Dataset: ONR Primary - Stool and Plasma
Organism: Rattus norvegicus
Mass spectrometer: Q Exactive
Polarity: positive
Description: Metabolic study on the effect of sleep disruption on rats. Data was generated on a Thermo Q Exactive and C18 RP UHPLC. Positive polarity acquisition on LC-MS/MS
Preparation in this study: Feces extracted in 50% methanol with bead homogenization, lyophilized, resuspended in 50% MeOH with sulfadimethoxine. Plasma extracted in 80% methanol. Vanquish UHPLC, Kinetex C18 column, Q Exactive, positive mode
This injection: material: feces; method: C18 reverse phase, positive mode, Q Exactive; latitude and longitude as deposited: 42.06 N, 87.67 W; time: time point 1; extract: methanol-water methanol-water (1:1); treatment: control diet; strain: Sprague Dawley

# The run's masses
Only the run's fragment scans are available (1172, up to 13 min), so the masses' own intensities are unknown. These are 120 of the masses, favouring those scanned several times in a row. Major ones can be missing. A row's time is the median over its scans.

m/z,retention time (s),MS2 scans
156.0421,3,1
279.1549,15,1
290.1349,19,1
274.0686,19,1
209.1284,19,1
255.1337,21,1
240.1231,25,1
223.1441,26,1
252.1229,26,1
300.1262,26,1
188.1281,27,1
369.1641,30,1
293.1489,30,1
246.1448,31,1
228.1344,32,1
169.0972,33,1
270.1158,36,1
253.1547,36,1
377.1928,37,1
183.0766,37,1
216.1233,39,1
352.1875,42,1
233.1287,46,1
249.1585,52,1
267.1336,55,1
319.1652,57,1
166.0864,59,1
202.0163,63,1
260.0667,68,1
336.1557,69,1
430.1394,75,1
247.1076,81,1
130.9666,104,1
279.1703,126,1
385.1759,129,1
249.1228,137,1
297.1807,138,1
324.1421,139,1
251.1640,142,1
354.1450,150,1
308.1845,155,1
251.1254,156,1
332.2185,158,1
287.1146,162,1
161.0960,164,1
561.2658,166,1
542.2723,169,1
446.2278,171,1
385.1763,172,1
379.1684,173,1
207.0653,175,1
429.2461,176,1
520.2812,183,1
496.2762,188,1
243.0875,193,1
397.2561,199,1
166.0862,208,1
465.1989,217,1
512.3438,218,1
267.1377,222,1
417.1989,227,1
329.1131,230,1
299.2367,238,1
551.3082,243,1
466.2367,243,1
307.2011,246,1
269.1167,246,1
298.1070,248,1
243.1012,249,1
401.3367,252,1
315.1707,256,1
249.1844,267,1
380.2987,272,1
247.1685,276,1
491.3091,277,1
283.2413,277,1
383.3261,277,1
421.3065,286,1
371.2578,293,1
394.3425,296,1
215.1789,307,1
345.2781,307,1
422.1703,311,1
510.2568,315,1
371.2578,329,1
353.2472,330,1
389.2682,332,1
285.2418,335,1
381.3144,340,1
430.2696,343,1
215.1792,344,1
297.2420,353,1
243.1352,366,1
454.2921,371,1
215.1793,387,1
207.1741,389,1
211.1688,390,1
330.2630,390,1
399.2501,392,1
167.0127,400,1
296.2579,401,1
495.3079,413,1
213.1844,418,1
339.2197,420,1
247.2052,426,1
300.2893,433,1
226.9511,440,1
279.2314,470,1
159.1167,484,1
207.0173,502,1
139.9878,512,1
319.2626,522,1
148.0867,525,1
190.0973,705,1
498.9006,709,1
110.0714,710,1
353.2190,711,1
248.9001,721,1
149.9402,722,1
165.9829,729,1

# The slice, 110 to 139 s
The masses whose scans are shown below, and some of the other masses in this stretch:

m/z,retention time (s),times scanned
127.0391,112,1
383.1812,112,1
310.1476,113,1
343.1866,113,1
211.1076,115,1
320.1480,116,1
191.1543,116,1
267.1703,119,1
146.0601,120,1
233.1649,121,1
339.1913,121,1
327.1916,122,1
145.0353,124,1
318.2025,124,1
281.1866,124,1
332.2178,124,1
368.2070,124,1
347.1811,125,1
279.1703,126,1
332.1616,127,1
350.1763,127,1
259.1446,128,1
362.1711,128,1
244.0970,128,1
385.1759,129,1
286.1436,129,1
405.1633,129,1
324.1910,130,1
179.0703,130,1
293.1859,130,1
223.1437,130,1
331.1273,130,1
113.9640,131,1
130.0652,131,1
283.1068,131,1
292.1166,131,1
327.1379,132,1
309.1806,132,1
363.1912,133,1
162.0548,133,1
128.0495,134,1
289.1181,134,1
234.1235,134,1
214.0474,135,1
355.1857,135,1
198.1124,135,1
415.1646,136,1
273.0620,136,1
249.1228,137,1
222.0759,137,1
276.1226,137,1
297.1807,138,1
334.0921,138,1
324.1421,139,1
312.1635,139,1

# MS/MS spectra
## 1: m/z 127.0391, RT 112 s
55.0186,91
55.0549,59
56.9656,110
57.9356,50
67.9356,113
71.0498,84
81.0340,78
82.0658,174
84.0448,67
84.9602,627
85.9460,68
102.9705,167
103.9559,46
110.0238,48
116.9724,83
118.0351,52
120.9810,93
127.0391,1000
Ion formula probably C6H7O3+. A better scan would help confirm this.

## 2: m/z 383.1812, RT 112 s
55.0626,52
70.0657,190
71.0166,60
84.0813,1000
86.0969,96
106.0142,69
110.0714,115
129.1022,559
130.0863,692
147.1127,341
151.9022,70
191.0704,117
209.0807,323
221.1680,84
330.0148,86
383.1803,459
Ion formula probably C18H27N2O7+.
Peak assignments:
- 70.0657: C4H8N+
- 84.0813: C5H10N+
- 86.0969: C5H12N+
- 106.0142: C2H4NO4+
- 129.1022: C6H13N2O+
- 130.0863: C6H12NO2+
- 147.1127: C6H15N2O2+
- 191.0704: C11H11O3+ (loss of C7H16N2O4)
- 209.0807: C11H13O4+ (loss of C7H14N2O3)
- 383.1803: precursor

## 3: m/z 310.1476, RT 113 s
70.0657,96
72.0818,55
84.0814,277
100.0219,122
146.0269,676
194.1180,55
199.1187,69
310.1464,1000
Fragments with one fitting formula: 84.0814 C5H10N+, 70.0657 C4H8N+. Commonly read as 84.0814 (lysine or pipecolate immonium), though other structures fit. Formula candidates: C16H24NO3S+, score 0.39.

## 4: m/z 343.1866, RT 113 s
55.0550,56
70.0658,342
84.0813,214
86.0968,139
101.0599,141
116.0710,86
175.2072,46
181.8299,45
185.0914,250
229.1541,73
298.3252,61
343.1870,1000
Fragments with one fitting formula: 116.0710 C5H10NO2+, 101.0599 C5H9O2+, 86.0968 C5H12N+, 84.0813 C5H10N+, 70.0658 C4H8N+. Commonly read as 86.0968 (leucine or isoleucine immonium), 84.0813 (lysine or pipecolate immonium), 70.0658 (proline immonium), though other structures fit.

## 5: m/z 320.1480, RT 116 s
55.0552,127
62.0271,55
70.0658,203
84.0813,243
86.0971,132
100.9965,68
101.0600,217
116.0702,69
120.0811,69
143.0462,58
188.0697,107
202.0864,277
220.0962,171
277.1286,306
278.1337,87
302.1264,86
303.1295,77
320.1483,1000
Ion formula probably C17H22NO5+.
Peak assignments:
- 55.0552: C4H7+
- 70.0658: C4H8N+
- 84.0813: C5H10N+
- 86.0971: C5H12N+
- 101.0600: C5H9O2+
- 116.0702: C5H10NO2+
- 120.0811: C8H10N+
- 202.0864: C12H12NO2+ (loss of C5H10O3)
- 220.0962: C12H14NO3+ (loss of C5H8O2)
- 320.1483: precursor

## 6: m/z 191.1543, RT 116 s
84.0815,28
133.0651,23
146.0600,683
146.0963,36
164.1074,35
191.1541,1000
Fragments with one fitting formula: 146.0963 C10H12N+.

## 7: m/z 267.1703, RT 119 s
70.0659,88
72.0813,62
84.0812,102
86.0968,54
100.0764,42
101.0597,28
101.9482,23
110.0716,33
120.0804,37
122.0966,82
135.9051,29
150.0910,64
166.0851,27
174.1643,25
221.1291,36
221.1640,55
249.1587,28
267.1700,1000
Composition C14H23N2O3+; not identified further.
Peak assignments:
- 70.0659: C4H8N+ (loss of C10H15NO3)
- 72.0813: C4H10N+ (loss of C10H13NO3)
- 84.0812: C5H10N+ (loss of C9H13NO3)
- 86.0968: C5H12N+ (loss of C9H11NO3)
- 100.0764: C5H10NO+ (loss of C9H13NO2)
- 101.0597: C5H9O2+ (loss of C9H14N2O)
- 120.0804: C8H10N+ (loss of C6H13NO3)
- 122.0966: C8H12N+ (loss of C6H11NO3)
- 150.0910: C9H12NO+ (loss of C5H11NO2)
- 221.1291: C12H17N2O2+ (loss of C2H6O)
- 267.1700: precursor

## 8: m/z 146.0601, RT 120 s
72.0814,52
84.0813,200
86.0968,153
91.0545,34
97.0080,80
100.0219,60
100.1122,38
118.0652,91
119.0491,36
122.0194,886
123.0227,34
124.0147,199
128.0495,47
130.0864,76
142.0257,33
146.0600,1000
Ion formula probably C9H8NO+. The call may need more than this one scan. Much of the strong signal is not assigned to this ion.

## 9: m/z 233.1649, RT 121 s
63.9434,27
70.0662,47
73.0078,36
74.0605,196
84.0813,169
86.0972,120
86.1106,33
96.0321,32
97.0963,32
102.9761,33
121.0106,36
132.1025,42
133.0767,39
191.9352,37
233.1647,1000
Likely formula C14H20N2O ([M+H]+, ion C14H21N2O+).
Possible structures for C14H20N2O [M+H]+ (probability):
- Cc1cccc(C)c1NC(=O)C1CCCCN1 (0.10)
- Pyrrocaine, Cc1cccc(C)c1NC(=O)CN1CCCC1 (0.04)
- not listed (0.86)
Peak assignments:
- 70.0662: C4H8N+ (loss of C10H13NO)
- 74.0605: C3H8NO+ (loss of C11H13N)
- 84.0813: C5H10N+ (loss of C9H11NO)
- 86.0972: C5H12N+ (loss of C9H9NO)
- 96.0321: C4H4N2O+•
- 133.0767: C8H9N2+ (loss of C6H12O)
- 233.1647: precursor

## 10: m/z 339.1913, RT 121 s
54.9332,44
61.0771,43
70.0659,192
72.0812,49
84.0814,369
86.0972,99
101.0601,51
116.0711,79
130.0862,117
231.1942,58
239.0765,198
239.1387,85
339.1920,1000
Fragments with one fitting formula: 130.0862 C6H12NO2+, 116.0711 C5H10NO2+, 101.0601 C5H9O2+, 86.0972 C5H12N+, 84.0814 C5H10N+, 72.0812 C4H10N+, 70.0659 C4H8N+. Commonly read as 86.0972 (leucine or isoleucine immonium), 84.0814 (lysine or pipecolate immonium), 70.0659 (proline immonium), though other structures fit.

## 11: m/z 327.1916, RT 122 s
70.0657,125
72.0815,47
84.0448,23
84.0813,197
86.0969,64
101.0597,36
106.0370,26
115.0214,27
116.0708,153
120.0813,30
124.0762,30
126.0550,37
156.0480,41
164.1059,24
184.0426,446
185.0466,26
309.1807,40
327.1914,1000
Fragments with one fitting formula: 126.0550 C6H8NO2+, 124.0762 C7H10NO+, 120.0813 C8H10N+, 116.0708 C5H10NO2+, 101.0597 C5H9O2+, 86.0969 C5H12N+, 84.0813 C5H10N+, 84.0448 C4H6NO+, 72.0815 C4H10N+, 70.0657 C4H8N+. Commonly read as 84.0813 (lysine or pipecolate immonium), 70.0657 (proline immonium), though other structures fit.

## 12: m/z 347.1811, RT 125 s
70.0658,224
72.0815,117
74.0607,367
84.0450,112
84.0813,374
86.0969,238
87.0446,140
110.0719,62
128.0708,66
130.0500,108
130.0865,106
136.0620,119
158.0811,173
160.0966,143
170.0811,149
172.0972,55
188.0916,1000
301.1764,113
Best formula C15H26N2O7 as [M+H]+; not identified further.
Peak assignments:
- 70.0658: C4H8N+
- 72.0815: C4H10N+
- 74.0607: C3H8NO+
- 84.0450: C4H6NO+
- 84.0813: C5H10N+
- 86.0969: C5H12N+
- 87.0446: C4H7O2+
- 128.0708: C6H10NO2+
- 130.0500: C5H8NO3+
- 130.0865: C6H12NO2+
- 158.0811: C7H12NO3+ (loss of C8H15NO4)
- 160.0966: C7H14NO3+ (loss of C8H13NO4)
- 170.0811: C8H12NO3+ (loss of C7H15NO4)
- 172.0972: C8H14NO3+ (loss of C7H13NO4)
- 188.0916: C8H14NO4+ (loss of C7H13NO3)
- 301.1764: C14H25N2O5+ (loss of CH2O2)

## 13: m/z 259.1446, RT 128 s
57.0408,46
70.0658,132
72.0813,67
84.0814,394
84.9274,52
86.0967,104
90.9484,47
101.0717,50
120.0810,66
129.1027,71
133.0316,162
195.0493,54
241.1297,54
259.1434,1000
Fragments with one fitting formula: 120.0810 C8H10N+, 101.0717 C4H9N2O+, 86.0967 C5H12N+, 84.0814 C5H10N+, 72.0813 C4H10N+, 70.0658 C4H8N+. Commonly read as 120.0810 (phenylalanine immonium), 86.0967 (leucine or isoleucine immonium), 84.0814 (lysine or pipecolate immonium), though other structures fit.

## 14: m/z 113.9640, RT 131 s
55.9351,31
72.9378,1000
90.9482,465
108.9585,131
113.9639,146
Probably not a sample metabolite as such: iron adduct ion, FeC2H4NO+.

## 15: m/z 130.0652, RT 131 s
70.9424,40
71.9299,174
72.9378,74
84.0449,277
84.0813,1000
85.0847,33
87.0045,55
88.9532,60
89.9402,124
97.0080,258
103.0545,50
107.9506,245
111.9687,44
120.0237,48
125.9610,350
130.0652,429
Ion formula probably C9H8N+. A better scan would help confirm this. Much of the strong signal is not assigned to this ion.

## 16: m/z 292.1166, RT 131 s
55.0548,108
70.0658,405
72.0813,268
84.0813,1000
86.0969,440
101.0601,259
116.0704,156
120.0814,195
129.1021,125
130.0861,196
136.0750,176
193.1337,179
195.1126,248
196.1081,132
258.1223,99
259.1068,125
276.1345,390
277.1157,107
Fragments with one fitting formula: 129.1021 C6H13N2O+, 120.0814 C8H10N+, 116.0704 C5H10NO2+, 101.0601 C5H9O2+, 86.0969 C5H12N+, 84.0813 C5H10N+, 72.0813 C4H10N+, 70.0658 C4H8N+, 55.0548 C4H7+. Commonly read as 120.0814 (phenylalanine immonium), 86.0969 (leucine or isoleucine immonium), 84.0813 (lysine or pipecolate immonium), though other structures fit. Formula candidates: C15H18NO5+, score 0.24.

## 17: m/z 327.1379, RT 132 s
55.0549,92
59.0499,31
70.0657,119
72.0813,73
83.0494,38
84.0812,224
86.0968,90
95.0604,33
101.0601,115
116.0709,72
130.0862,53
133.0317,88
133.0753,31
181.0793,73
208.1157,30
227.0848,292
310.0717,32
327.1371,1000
Fragments with one fitting formula: 130.0862 C6H12NO2+, 116.0709 C5H10NO2+, 101.0601 C5H9O2+, 95.0604 C5H7N2+, 86.0968 C5H12N+, 84.0812 C5H10N+, 83.0494 C5H7O+, 72.0813 C4H10N+, 70.0657 C4H8N+, 59.0499 C3H7O+, 55.0549 C4H7+. Commonly read as 86.0968 (leucine or isoleucine immonium), 84.0812 (lysine or pipecolate immonium), 70.0657 (proline immonium), though other structures fit.

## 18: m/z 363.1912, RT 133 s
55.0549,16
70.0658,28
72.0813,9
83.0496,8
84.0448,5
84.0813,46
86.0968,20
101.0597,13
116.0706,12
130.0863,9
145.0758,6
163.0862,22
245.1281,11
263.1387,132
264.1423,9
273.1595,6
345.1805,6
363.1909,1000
Best formula C19H26N2O5 as [M+H]+; not identified further.
Peak assignments:
- 55.0549: C4H7+
- 70.0658: C4H8N+
- 72.0813: C4H10N+
- 83.0496: C5H7O+
- 84.0448: C4H6NO+
- 84.0813: C5H10N+
- 86.0968: C5H12N+
- 101.0597: C5H9O2+
- 116.0706: C5H10NO2+
- 130.0863: C6H12NO2+
- 145.0758: C9H9N2+
- 163.0862: C9H11N2O+
- 245.1281: C14H17N2O2+ (loss of C5H10O3)
- 263.1387: C14H19N2O3+ (loss of C5H8O2)
- 273.1595: C16H21N2O2+ (loss of C3H6O3)
- 345.1805: C19H25N2O4+ (loss of H2O)
- 363.1909: precursor

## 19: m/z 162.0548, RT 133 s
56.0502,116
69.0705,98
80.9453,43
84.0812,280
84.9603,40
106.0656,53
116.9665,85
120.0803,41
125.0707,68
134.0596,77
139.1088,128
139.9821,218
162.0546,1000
Composition C9H8NO2+; not identified further. A better scan would help confirm this.

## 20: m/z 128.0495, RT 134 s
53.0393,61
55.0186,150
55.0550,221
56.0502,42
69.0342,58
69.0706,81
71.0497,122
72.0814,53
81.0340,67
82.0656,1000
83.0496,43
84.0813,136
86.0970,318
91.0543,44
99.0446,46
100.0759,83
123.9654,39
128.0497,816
Ion formula probably C9H6N+. Another ion of the same compound would help confirm this.

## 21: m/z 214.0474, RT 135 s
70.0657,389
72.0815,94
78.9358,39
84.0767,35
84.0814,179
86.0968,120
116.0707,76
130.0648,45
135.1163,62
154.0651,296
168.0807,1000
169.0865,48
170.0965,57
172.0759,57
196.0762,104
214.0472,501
Ion formula probably C10H9NNaO3+. Another ion of the same compound would help confirm this. Much of the strong signal is not assigned to this ion.

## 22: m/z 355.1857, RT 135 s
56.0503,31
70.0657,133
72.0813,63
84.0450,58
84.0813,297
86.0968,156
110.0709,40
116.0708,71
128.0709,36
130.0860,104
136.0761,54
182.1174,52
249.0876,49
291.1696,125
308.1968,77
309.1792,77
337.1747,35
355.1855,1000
Mass differences fit CH2O2 + H2O to 291.1696. Fragments with one fitting formula: 136.0761 C8H10NO+, 128.0709 C6H10NO2+, 116.0708 C5H10NO2+, 110.0709 C5H8N3+, 86.0968 C5H12N+, 84.0813 C5H10N+, 84.0450 C4H6NO+, 72.0813 C4H10N+, 70.0657 C4H8N+. Commonly read as 136.0761 (tyrosine immonium), 86.0968 (leucine or isoleucine immonium), 84.0813 (lysine or pipecolate immonium), though other structures fit.

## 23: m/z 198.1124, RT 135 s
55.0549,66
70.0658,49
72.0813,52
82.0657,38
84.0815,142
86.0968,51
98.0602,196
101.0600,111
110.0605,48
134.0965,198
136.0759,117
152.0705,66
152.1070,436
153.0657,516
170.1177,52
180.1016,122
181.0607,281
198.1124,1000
Composition C10H16NO3+; not identified further.
Peak assignments:
- 55.0549: C4H7+ (loss of C6H9NO3)
- 70.0658: C4H8N+ (loss of C6H8O3)
- 72.0813: C4H10N+ (loss of C6H6O3)
- 82.0657: C5H8N+ (loss of C5H8O3)
- 84.0815: C5H10N+ (loss of C5H6O3)
- 86.0968: C5H12N+ (loss of C5H4O3)
- 98.0602: C5H8NO+ (loss of C5H8O2)
- 101.0600: C5H9O2+ (loss of C5H7NO)
- 110.0605: C6H8NO+ (loss of C4H8O2)
- 134.0965: C9H12N+ (loss of CH2O2 + H2O)
- 136.0759: C8H10NO+ (loss of C2H6O2)
- 152.0705: C8H10NO2+ (loss of C2H6O)
- 152.1070: C9H14NO+ (loss of CH2O2)
- 170.1177: C9H16NO2+ (loss of CO)
- 180.1016: C10H14NO2+ (loss of H2O)
- 198.1124: precursor

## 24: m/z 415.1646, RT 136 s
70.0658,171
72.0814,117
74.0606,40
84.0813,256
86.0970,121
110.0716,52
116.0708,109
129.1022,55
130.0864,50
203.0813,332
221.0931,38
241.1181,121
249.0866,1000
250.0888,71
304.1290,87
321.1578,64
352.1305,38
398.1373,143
Formula candidates: C17H27N4O6S+, score 0.50. If C17H27N4O6S+: fragments: 398.1373 C17H24N3O6S+, 304.1290 C15H18N3O4+, 249.0866 C12H13N2O4+, 241.1181 C11H17N2O4+, 203.0813 C11H11N2O2+, 130.0864 C6H12NO2+, 129.1022 C6H13N2O+, 116.0708 C5H10NO2+, 110.0716 C5H8N3+, 86.0970 C5H12N+, 84.0813 C5H10N+, 74.0606 C3H8NO+, 72.0814 C4H10N+, 70.0658 C4H8N+.

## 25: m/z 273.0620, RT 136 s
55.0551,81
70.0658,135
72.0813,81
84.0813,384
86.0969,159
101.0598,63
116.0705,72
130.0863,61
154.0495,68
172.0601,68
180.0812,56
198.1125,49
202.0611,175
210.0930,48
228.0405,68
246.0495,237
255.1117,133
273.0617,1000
Ion formula probably C12H9N4O4+. A better scan would help confirm this.

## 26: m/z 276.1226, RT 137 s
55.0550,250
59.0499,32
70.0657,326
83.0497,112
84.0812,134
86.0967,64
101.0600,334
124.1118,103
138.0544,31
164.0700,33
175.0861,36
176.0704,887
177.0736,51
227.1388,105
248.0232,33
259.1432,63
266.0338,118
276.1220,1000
Ion formula probably C15H18NO4+.
Peak assignments:
- 55.0550: C4H7+
- 70.0657: C4H8N+
- 83.0497: C5H7O+ (loss of C10H11NO3)
- 84.0812: C5H10N+ (loss of C10H8O4)
- 86.0967: C5H12N+ (loss of C10H6O4)
- 101.0600: C5H9O2+ (loss of C10H9NO2)
- 124.1118: C8H14N+ (loss of C7H4O4)
- 176.0704: C10H10NO2+ (loss of C5H8O2)
- 276.1220: precursor

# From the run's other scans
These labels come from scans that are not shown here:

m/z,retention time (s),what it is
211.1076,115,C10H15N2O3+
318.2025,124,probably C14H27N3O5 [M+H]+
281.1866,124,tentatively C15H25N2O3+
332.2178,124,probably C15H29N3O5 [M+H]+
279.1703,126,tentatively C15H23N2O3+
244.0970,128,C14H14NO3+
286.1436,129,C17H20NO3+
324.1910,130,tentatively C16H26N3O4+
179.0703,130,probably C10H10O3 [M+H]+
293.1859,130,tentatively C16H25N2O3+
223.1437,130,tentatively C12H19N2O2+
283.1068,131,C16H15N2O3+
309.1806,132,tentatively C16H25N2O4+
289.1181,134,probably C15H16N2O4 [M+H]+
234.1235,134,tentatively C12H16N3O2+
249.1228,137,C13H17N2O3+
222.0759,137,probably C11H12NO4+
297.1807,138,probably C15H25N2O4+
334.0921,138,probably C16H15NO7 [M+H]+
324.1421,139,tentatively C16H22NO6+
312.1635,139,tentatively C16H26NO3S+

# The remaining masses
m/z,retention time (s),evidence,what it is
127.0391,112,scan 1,tentatively C6H7O3+
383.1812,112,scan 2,tentatively C18H27N2O7+
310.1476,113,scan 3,unlabelled
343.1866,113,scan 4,unlabelled
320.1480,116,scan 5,tentatively C17H22NO5+
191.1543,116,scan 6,unlabelled
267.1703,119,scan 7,C14H23N2O3+
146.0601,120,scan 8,tentatively C9H8NO+ (the spectrum may be mixed)
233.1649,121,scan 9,probably C14H20N2O [M+H]+
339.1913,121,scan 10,unlabelled
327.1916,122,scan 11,unlabelled
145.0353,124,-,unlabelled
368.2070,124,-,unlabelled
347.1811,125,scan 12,probably C15H26N2O7 [M+H]+
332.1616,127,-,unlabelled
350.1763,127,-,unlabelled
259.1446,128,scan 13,unlabelled
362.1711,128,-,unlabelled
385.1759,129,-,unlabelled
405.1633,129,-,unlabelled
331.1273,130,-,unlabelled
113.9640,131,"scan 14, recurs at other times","probably an iron adduct ion (perhaps background, or a peak's tail)"
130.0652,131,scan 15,tentatively C9H8N+ (the spectrum may be mixed)
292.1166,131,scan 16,unlabelled
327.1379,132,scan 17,unlabelled
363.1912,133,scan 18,probably C19H26N2O5 [M+H]+
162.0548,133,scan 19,probably C9H8NO2+
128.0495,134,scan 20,tentatively C9H6N+
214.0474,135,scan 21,tentatively C10H9NNaO3+ (the spectrum may be mixed)
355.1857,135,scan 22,unlabelled
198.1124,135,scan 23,C10H16NO3+
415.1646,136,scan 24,unlabelled
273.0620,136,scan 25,tentatively C12H9N4O4+
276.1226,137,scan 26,tentatively C15H18NO4+